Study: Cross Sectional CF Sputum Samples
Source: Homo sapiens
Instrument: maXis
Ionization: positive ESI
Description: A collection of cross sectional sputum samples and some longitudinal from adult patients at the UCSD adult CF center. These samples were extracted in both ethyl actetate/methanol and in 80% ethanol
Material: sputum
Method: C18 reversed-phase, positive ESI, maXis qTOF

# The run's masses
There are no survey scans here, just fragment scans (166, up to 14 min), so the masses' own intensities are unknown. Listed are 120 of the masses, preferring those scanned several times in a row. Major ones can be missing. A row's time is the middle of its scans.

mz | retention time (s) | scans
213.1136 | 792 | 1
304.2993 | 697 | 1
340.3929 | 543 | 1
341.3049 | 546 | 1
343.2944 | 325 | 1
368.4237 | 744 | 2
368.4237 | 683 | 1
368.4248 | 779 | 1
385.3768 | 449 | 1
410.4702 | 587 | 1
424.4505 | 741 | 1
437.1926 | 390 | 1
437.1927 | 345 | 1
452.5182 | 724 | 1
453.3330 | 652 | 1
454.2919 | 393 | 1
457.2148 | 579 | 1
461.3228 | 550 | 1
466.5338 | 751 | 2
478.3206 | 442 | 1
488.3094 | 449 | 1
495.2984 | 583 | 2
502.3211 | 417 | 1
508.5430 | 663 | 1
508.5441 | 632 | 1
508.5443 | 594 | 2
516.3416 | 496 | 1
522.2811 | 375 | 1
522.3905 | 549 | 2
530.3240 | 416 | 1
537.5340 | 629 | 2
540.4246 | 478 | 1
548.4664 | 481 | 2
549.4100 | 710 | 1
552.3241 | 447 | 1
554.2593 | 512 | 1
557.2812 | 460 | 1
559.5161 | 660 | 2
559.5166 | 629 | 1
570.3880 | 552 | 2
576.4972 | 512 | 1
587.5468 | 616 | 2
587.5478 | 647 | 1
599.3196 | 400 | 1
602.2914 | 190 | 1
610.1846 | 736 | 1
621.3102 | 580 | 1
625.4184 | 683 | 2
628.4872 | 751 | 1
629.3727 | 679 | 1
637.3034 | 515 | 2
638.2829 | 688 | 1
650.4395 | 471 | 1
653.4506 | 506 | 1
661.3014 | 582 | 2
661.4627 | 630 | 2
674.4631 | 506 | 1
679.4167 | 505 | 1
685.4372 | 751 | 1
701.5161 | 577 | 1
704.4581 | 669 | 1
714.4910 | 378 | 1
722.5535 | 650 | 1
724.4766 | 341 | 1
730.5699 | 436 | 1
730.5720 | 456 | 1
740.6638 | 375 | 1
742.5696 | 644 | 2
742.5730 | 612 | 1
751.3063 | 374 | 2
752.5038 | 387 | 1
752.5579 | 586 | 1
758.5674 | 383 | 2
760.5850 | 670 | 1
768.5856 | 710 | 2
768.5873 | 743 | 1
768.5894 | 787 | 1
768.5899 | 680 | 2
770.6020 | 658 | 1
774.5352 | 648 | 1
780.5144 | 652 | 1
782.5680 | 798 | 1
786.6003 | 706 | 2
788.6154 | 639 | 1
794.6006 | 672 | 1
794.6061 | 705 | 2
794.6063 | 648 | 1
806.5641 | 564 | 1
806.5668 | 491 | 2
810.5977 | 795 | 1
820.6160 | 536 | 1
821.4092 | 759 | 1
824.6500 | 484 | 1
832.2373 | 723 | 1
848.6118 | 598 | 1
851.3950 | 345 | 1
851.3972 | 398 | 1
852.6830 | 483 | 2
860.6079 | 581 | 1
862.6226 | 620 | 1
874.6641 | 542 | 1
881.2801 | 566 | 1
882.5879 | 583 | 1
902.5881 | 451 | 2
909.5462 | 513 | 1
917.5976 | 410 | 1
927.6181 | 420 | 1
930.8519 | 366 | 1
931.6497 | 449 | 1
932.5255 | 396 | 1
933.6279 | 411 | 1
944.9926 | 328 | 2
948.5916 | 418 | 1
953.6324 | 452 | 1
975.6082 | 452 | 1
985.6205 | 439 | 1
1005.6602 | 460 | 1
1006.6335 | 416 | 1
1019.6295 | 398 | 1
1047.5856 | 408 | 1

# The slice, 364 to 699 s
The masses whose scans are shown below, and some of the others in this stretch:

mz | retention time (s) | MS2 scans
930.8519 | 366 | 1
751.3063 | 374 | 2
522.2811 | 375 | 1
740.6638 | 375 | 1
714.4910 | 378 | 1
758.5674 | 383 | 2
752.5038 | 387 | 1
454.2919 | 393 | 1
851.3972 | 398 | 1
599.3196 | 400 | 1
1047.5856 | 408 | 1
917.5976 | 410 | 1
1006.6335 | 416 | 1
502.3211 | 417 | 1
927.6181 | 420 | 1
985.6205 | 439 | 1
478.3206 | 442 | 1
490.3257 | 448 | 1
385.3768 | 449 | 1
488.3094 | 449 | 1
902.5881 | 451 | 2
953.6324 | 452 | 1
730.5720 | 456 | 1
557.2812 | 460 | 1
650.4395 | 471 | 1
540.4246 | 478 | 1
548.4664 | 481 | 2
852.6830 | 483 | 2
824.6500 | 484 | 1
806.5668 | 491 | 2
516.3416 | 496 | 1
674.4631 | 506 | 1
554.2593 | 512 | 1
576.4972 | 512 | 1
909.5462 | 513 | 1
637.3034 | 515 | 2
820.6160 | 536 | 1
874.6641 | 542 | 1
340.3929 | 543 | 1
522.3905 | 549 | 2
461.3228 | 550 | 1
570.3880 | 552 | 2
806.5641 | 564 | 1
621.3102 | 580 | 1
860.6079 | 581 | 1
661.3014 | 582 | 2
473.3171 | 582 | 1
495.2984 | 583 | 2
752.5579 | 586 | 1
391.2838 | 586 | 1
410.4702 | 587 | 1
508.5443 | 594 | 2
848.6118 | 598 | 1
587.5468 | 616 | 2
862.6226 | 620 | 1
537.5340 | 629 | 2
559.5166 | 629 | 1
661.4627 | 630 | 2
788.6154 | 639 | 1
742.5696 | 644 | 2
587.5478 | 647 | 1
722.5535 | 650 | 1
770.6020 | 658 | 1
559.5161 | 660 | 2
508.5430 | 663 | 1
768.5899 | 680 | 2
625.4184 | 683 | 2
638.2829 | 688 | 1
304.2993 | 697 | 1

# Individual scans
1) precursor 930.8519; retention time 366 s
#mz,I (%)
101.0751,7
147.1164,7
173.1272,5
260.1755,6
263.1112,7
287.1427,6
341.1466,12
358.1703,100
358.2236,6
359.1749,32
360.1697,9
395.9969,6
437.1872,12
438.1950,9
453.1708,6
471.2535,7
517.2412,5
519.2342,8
Ion formula probably C59H112NO6+.

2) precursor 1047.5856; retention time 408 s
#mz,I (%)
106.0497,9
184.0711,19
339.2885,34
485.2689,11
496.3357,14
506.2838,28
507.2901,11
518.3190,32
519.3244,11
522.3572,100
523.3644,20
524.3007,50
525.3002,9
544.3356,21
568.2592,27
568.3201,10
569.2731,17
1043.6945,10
Ion formula probably C48H93N2O18P2+. This ion alone may not settle the call. Much of the strong signal is not assigned to this ion.

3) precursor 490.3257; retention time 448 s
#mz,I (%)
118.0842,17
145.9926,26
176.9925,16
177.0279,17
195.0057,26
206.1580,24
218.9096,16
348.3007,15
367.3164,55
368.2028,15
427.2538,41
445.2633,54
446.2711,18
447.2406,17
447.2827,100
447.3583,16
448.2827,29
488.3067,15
Ion formula probably C23H50NNaO6P+.

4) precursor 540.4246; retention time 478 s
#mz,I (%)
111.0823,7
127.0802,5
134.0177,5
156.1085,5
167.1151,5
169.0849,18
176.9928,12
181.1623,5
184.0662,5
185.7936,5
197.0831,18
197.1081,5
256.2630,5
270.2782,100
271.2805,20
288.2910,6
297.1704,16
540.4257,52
Ion formula probably C31H58NO6+. This scan alone may not settle the call.
Peaks: 169.0849 C9H13O3+ | 197.0831 C13H11NO+• | 256.2630 C16H34NO+ | 270.2782 C17H36NO+ | 288.2910 C17H38NO2+ | 297.1704 C16H25O5+ | 540.4257 C31H58NO6+ precursor

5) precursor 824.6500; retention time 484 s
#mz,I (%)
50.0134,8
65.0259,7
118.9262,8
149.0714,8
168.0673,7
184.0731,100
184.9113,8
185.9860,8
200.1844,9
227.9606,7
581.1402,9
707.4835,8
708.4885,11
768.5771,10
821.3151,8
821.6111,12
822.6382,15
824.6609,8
C48H91NO7P+; most likely C48H90NO7P as [M+H]+. No structure assigned. Likely class: Glycerophospholipids.

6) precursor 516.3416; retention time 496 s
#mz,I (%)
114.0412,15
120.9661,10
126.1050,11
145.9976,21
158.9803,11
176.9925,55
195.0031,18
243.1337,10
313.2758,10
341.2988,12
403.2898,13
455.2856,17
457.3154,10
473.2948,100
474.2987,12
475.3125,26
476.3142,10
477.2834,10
Ion formula probably C25H52NNaO6P+.

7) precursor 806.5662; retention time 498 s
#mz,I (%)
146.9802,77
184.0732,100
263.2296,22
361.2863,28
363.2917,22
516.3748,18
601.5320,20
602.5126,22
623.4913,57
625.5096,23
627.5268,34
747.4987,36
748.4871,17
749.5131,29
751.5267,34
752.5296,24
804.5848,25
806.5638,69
Tentatively the lipid PC 38:6 (C46H80NO8P, [M+H]+).
Peaks: 516.3748 C32H53O3P+• | 602.5126 C38H68NO4+ | 747.4987 C43H72O8P+ (loss of C3H9N) | 748.4871 C42H71NO8P+ (loss of C4H10) | 749.5131 C43H74O8P+ (loss of C3H7N) | 751.5267 C43H76O8P+ (loss of C3H5N) | 752.5296 C43H77O8P+• | 806.5638 C46H81NO8P+ precursor

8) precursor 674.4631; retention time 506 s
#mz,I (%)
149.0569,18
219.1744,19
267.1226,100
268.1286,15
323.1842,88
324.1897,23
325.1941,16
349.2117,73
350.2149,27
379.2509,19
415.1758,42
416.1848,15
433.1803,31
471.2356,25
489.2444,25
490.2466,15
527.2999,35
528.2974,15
Ion formula probably C39H64NO8+.
Peaks: 219.1744 C15H23O+ | 267.1226 C14H19O5+ | 323.1842 C18H27O5+ | 325.1941 C25H25+ | 379.2509 C25H33NO2+• | 416.1848 C23H28O7+• | 490.2466 C26H36NO8+ (loss of C13H28)

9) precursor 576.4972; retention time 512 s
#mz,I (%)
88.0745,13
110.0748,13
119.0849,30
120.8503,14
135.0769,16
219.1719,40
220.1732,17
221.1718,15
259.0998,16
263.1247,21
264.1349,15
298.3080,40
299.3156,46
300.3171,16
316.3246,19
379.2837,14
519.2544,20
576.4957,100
By mass alone: 119.0849 C9H11+, 88.0745 C4H10NO+.

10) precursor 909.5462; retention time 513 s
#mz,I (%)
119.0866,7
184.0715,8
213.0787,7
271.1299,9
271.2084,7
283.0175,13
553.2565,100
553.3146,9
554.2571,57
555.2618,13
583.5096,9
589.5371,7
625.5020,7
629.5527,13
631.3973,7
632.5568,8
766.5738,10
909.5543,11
Ion formula probably C47H83NaO13P+.
Peaks: 119.0866 C9H11+ | 283.0175 C6H13NaO9P+ | 629.5527 C41H73O4+ | 909.5543 C47H83NaO13P+ precursor

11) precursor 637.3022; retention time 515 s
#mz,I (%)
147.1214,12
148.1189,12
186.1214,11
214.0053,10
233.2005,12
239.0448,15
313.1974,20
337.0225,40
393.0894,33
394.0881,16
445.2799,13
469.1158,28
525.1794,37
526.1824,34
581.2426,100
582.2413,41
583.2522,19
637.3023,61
Ion formula probably C23H46N6NaO13+.
Peaks: 186.1214 C6H17N3NaO2+ | 233.2005 C15H25N2+ | 239.0448 C13H7N2O3+ | 469.1158 C11H22N6NaO13+ (loss of C12H24) | 525.1794 C15H30N6NaO13+ (loss of C8H16) | 581.2426 C19H38N6NaO13+ (loss of C4H8) | 583.2522 C19H40N6NaO13+ (loss of C4H6) | 637.3023 C23H46N6NaO13+ precursor
Possible structures for C23H46N6O13 [M+Na]+ (probability): Neomycin, NCC1OC(OC2C(CO)OC(OC3C(O)C(N)CC(N)C3OC3OC(CN)C(O)C(O)C3N)C2O)C(N)C(O)C1O, p=0.24 | none of these, p=0.76

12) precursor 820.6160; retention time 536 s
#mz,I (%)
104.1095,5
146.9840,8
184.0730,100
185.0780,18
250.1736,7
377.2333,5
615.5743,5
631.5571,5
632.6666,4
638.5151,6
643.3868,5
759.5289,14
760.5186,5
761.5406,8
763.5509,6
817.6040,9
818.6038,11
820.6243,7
Likely the lipid PC O-40:6 (C48H86NO7P, [M+H]+).
Peaks: 146.9840 C4H4O4P+ | 820.6243 C48H87NO7P+ precursor

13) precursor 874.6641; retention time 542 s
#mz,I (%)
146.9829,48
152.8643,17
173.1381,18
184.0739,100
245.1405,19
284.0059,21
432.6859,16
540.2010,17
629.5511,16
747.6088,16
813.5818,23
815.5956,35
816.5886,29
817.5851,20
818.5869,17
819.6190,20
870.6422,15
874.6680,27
Ion formula probably C52H93NO7P+. This scan alone may not settle the call.

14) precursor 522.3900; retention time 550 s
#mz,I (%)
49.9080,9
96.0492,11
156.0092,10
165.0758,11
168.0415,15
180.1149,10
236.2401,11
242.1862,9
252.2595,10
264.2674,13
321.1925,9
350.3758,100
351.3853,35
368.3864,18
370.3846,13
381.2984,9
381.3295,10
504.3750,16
Tentatively the lipid LPE O-22:1 (C27H56NO6P, [M+H]+).
Peaks: 168.0415 C4H11NO4P+ | 264.2674 C18H34N+ | 350.3758 C24H48N+ (loss of C3H9O6P) | 368.3864 C24H50NO+ (loss of C3H7O5P)

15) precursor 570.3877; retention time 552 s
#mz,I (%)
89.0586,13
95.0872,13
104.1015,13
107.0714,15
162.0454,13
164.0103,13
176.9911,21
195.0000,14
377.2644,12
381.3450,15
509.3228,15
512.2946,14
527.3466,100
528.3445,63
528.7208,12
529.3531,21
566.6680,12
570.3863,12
Ion formula probably C29H58NNaO6P+. This ion alone may not settle the call.
Peaks: 176.9911 C3H7NaO5P+ | 527.3466 C27H53NaO6P+ (loss of C2H5N) | 528.3445 C26H52NNaO6P+ (loss of C3H6) | 570.3863 C29H58NNaO6P+ precursor

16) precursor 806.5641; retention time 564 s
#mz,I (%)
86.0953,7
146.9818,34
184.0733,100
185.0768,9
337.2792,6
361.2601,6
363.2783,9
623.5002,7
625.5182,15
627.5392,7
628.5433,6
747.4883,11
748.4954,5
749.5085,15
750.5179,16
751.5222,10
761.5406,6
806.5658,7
C46H81NO8P+; most likely C46H80NO8P as [M+H]+. No structure assigned. Likely class: Glycerophospholipids.
Peaks: 86.0953 C5H12N+ | 748.4954 C42H71NO8P+ (loss of C4H10) | 749.5085 C43H74O8P+ (loss of C3H7N) | 751.5222 C43H76O8P+ (loss of C3H5N) | 806.5658 C46H81NO8P+ precursor

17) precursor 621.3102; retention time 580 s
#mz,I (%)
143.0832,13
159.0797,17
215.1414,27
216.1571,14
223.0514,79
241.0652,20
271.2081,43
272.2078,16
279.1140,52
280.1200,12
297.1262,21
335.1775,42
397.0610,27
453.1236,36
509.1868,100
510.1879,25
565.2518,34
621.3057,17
[M+H]+ of C33H50O7P2; a weak lead is CC(C)(C)c1ccc(OP2OCC3(CO2)COP(=O)(Oc2ccc(C(C)(C)C)cc2C(C)(C)C)OC3)c(C(C)(C)C)c1 or something close to it.
Peaks: 159.0797 C11H11O+ | 223.0514 C11H12O3P+ | 279.1140 C15H20O3P+ | 397.0610 C17H19O7P2+ | 453.1236 C21H27O7P2+ (loss of C12H24) | 509.1868 C25H35O7P2+ (loss of C8H16) | 621.3057 C33H51O7P2+ precursor
Possible structures for C33H50O7P2 [M+H]+ (probability): CC(C)(C)c1ccc(OP2OCC3(CO2)COP(=O)(Oc2ccc(C(C)(C)C)cc2C(C)(C)C)OC3)c(C(C)(C)C)c1, p=0.13 | none of these, p=0.87

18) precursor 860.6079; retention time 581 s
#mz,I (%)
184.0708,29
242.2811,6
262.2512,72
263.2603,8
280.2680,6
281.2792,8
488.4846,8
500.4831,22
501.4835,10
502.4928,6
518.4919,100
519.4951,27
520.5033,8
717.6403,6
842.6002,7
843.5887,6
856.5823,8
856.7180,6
Tentatively the lipid Hex2Cer 34:2;O2 (C46H85NO13, [M+H]+). This scan alone may not settle the call.
Peaks: 262.2512 C18H32N+ | 488.4846 C33H62NO+ | 500.4831 C34H62NO+ | 518.4919 C34H64NO2+ | 842.6002 C46H84NO12+ (loss of H2O)

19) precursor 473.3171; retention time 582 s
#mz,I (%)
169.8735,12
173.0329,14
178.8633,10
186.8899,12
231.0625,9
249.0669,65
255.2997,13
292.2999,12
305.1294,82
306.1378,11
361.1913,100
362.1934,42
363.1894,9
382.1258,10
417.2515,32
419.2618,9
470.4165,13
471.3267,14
Formula candidates: C31H41N2O2+ 0.09.

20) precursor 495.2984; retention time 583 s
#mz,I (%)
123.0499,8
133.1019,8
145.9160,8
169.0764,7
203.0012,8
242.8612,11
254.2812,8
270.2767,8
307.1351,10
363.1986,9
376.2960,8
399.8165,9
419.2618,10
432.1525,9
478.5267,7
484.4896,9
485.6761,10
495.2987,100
Ion formula C29H45NaO3P+; adduct and structure open. This ion alone may not settle the call.

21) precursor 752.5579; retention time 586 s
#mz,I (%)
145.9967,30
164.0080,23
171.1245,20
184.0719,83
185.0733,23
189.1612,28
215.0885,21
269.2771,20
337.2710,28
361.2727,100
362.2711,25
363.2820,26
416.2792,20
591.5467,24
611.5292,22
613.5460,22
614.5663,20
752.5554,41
Ion formula probably C43H79NO7P+. Likely class: Glycerophospholipids.
Peaks: 361.2727 C23H37O3+ | 362.2711 C22H36NO3+ | 752.5554 C43H79NO7P+ precursor

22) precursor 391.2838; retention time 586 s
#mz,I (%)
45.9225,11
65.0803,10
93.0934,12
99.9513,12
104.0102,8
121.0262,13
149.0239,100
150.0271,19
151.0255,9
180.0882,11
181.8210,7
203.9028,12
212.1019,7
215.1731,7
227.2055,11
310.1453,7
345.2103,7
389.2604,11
C24H39O4+; most likely C24H38O4 as [M+H]+. No structure assigned. Much of the strong signal is not assigned to this ion.

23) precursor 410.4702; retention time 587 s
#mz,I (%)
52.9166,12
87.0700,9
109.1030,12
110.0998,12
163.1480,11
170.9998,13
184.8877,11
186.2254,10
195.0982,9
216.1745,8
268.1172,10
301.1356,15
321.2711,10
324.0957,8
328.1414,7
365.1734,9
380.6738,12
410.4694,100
Ion formula probably C28H60N+. This scan alone may not settle the call.

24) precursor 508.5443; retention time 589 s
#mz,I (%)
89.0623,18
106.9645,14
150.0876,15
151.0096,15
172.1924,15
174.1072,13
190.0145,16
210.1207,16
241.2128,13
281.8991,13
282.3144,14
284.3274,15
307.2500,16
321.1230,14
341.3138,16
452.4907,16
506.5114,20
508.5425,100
Ion formula probably C34H70NO+. Much of the strong signal is not assigned to this ion.

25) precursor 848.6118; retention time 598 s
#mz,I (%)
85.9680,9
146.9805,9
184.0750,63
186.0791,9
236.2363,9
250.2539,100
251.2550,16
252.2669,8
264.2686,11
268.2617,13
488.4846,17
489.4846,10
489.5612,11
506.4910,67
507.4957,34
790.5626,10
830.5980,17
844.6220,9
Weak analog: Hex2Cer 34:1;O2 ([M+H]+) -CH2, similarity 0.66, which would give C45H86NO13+. Losses from the precursor: H2O to 830.5980.

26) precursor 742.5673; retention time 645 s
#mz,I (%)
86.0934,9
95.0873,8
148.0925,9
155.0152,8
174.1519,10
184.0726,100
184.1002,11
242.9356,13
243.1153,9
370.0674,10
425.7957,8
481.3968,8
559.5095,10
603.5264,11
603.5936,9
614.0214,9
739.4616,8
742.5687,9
Ion formula probably C40H82NNaO7P+. This ion alone may not settle the call.

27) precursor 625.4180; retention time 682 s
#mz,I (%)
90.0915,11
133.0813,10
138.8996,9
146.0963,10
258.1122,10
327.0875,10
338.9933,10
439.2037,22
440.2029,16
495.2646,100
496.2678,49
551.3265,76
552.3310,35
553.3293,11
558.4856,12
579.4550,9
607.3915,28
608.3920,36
Formula candidates: C37H57N2O6+ 0.11. Losses from the precursor: NH3 to 608.3920. By mass alone: 146.0963 C10H12N+, 90.0915 C4H12NO+.

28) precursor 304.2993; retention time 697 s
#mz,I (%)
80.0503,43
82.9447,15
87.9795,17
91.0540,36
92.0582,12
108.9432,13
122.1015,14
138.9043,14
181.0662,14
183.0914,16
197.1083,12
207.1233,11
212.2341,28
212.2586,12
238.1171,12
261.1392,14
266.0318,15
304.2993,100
Ion formula C21H38N+; adduct and structure open. Much of the strong signal is not assigned to this ion.

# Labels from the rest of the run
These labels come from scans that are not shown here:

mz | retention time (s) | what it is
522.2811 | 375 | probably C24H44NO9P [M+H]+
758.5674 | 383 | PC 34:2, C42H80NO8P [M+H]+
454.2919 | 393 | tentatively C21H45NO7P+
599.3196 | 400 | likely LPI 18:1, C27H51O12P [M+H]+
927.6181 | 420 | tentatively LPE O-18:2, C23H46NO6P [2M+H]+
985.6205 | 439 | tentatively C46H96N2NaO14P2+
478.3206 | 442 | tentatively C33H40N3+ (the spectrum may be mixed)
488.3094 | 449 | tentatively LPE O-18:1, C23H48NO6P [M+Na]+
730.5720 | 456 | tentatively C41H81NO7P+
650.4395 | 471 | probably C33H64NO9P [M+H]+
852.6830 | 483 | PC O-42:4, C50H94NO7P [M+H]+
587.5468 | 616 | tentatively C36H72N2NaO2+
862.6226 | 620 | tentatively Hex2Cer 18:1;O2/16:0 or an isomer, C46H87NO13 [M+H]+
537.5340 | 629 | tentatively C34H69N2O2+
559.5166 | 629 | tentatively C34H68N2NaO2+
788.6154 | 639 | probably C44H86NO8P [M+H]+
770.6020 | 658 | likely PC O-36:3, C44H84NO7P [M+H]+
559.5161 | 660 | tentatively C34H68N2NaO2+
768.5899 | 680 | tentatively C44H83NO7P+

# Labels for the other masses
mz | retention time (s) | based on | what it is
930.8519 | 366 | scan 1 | tentatively C59H112NO6+
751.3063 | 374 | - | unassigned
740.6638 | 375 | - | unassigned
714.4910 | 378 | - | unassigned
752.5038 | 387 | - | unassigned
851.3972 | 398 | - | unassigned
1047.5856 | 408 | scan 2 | tentatively C48H93N2O18P2+ (the spectrum may be mixed)
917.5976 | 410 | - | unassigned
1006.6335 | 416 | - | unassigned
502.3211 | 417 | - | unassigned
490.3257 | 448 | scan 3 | tentatively C23H50NNaO6P+
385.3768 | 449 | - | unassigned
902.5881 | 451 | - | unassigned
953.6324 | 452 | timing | probably [2M+Na]+ of the molecule that gives 488.3094 (tentatively LPE O-18:1)
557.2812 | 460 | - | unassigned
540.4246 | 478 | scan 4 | tentatively C31H58NO6+
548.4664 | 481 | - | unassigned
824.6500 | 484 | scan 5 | probably C48H90NO7P [M+H]+
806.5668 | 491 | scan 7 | tentatively PC 38:6, C46H80NO8P [M+H]+
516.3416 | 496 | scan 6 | tentatively C25H52NNaO6P+
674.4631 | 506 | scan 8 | tentatively C39H64NO8+
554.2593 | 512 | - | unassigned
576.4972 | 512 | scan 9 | unassigned
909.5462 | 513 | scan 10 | tentatively C47H83NaO13P+
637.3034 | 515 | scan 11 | tentatively C23H46N6NaO13+
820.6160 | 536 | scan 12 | likely PC O-40:6, C48H86NO7P [M+H]+
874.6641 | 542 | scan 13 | tentatively C52H93NO7P+
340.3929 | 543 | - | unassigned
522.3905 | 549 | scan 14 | tentatively LPE O-22:1, C27H56NO6P [M+H]+
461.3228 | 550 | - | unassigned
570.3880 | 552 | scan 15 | tentatively C29H58NNaO6P+
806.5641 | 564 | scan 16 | probably C46H80NO8P [M+H]+
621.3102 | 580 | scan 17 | tentatively CC(C)(C)c1ccc(OP2OCC3(CO2)COP(=O)(Oc2ccc(C(C)(C)C)cc2C(C)(C)C)OC3)c(C(C)(C)C)c1 or an isomer, C33H50O7P2 [M+H]+, usually a lab contaminant
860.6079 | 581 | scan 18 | tentatively Hex2Cer 34:2;O2, C46H85NO13 [M+H]+
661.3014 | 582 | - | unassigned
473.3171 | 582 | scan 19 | unassigned
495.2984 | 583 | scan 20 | probably C29H45NaO3P+
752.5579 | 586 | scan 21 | tentatively C43H79NO7P+
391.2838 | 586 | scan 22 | probably C24H38O4 [M+H]+ (the spectrum may be mixed)
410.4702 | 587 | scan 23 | tentatively C28H60N+
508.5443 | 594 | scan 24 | tentatively C34H70NO+ (the spectrum may be mixed)
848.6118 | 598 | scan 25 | unassigned
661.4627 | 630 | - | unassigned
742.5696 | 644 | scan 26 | tentatively C40H82NNaO7P+
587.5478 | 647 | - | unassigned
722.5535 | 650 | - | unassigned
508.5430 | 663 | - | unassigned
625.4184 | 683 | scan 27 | unassigned
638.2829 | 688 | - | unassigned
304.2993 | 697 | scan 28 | probably C21H38N+ (the spectrum may be mixed)

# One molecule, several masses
- At 449 s, 2 masses probably come from one molecule, tentatively LPE O-18:1 (C23H48NO6P): 488.3094 [M+Na]+ and 953.6324 [2M+Na]+.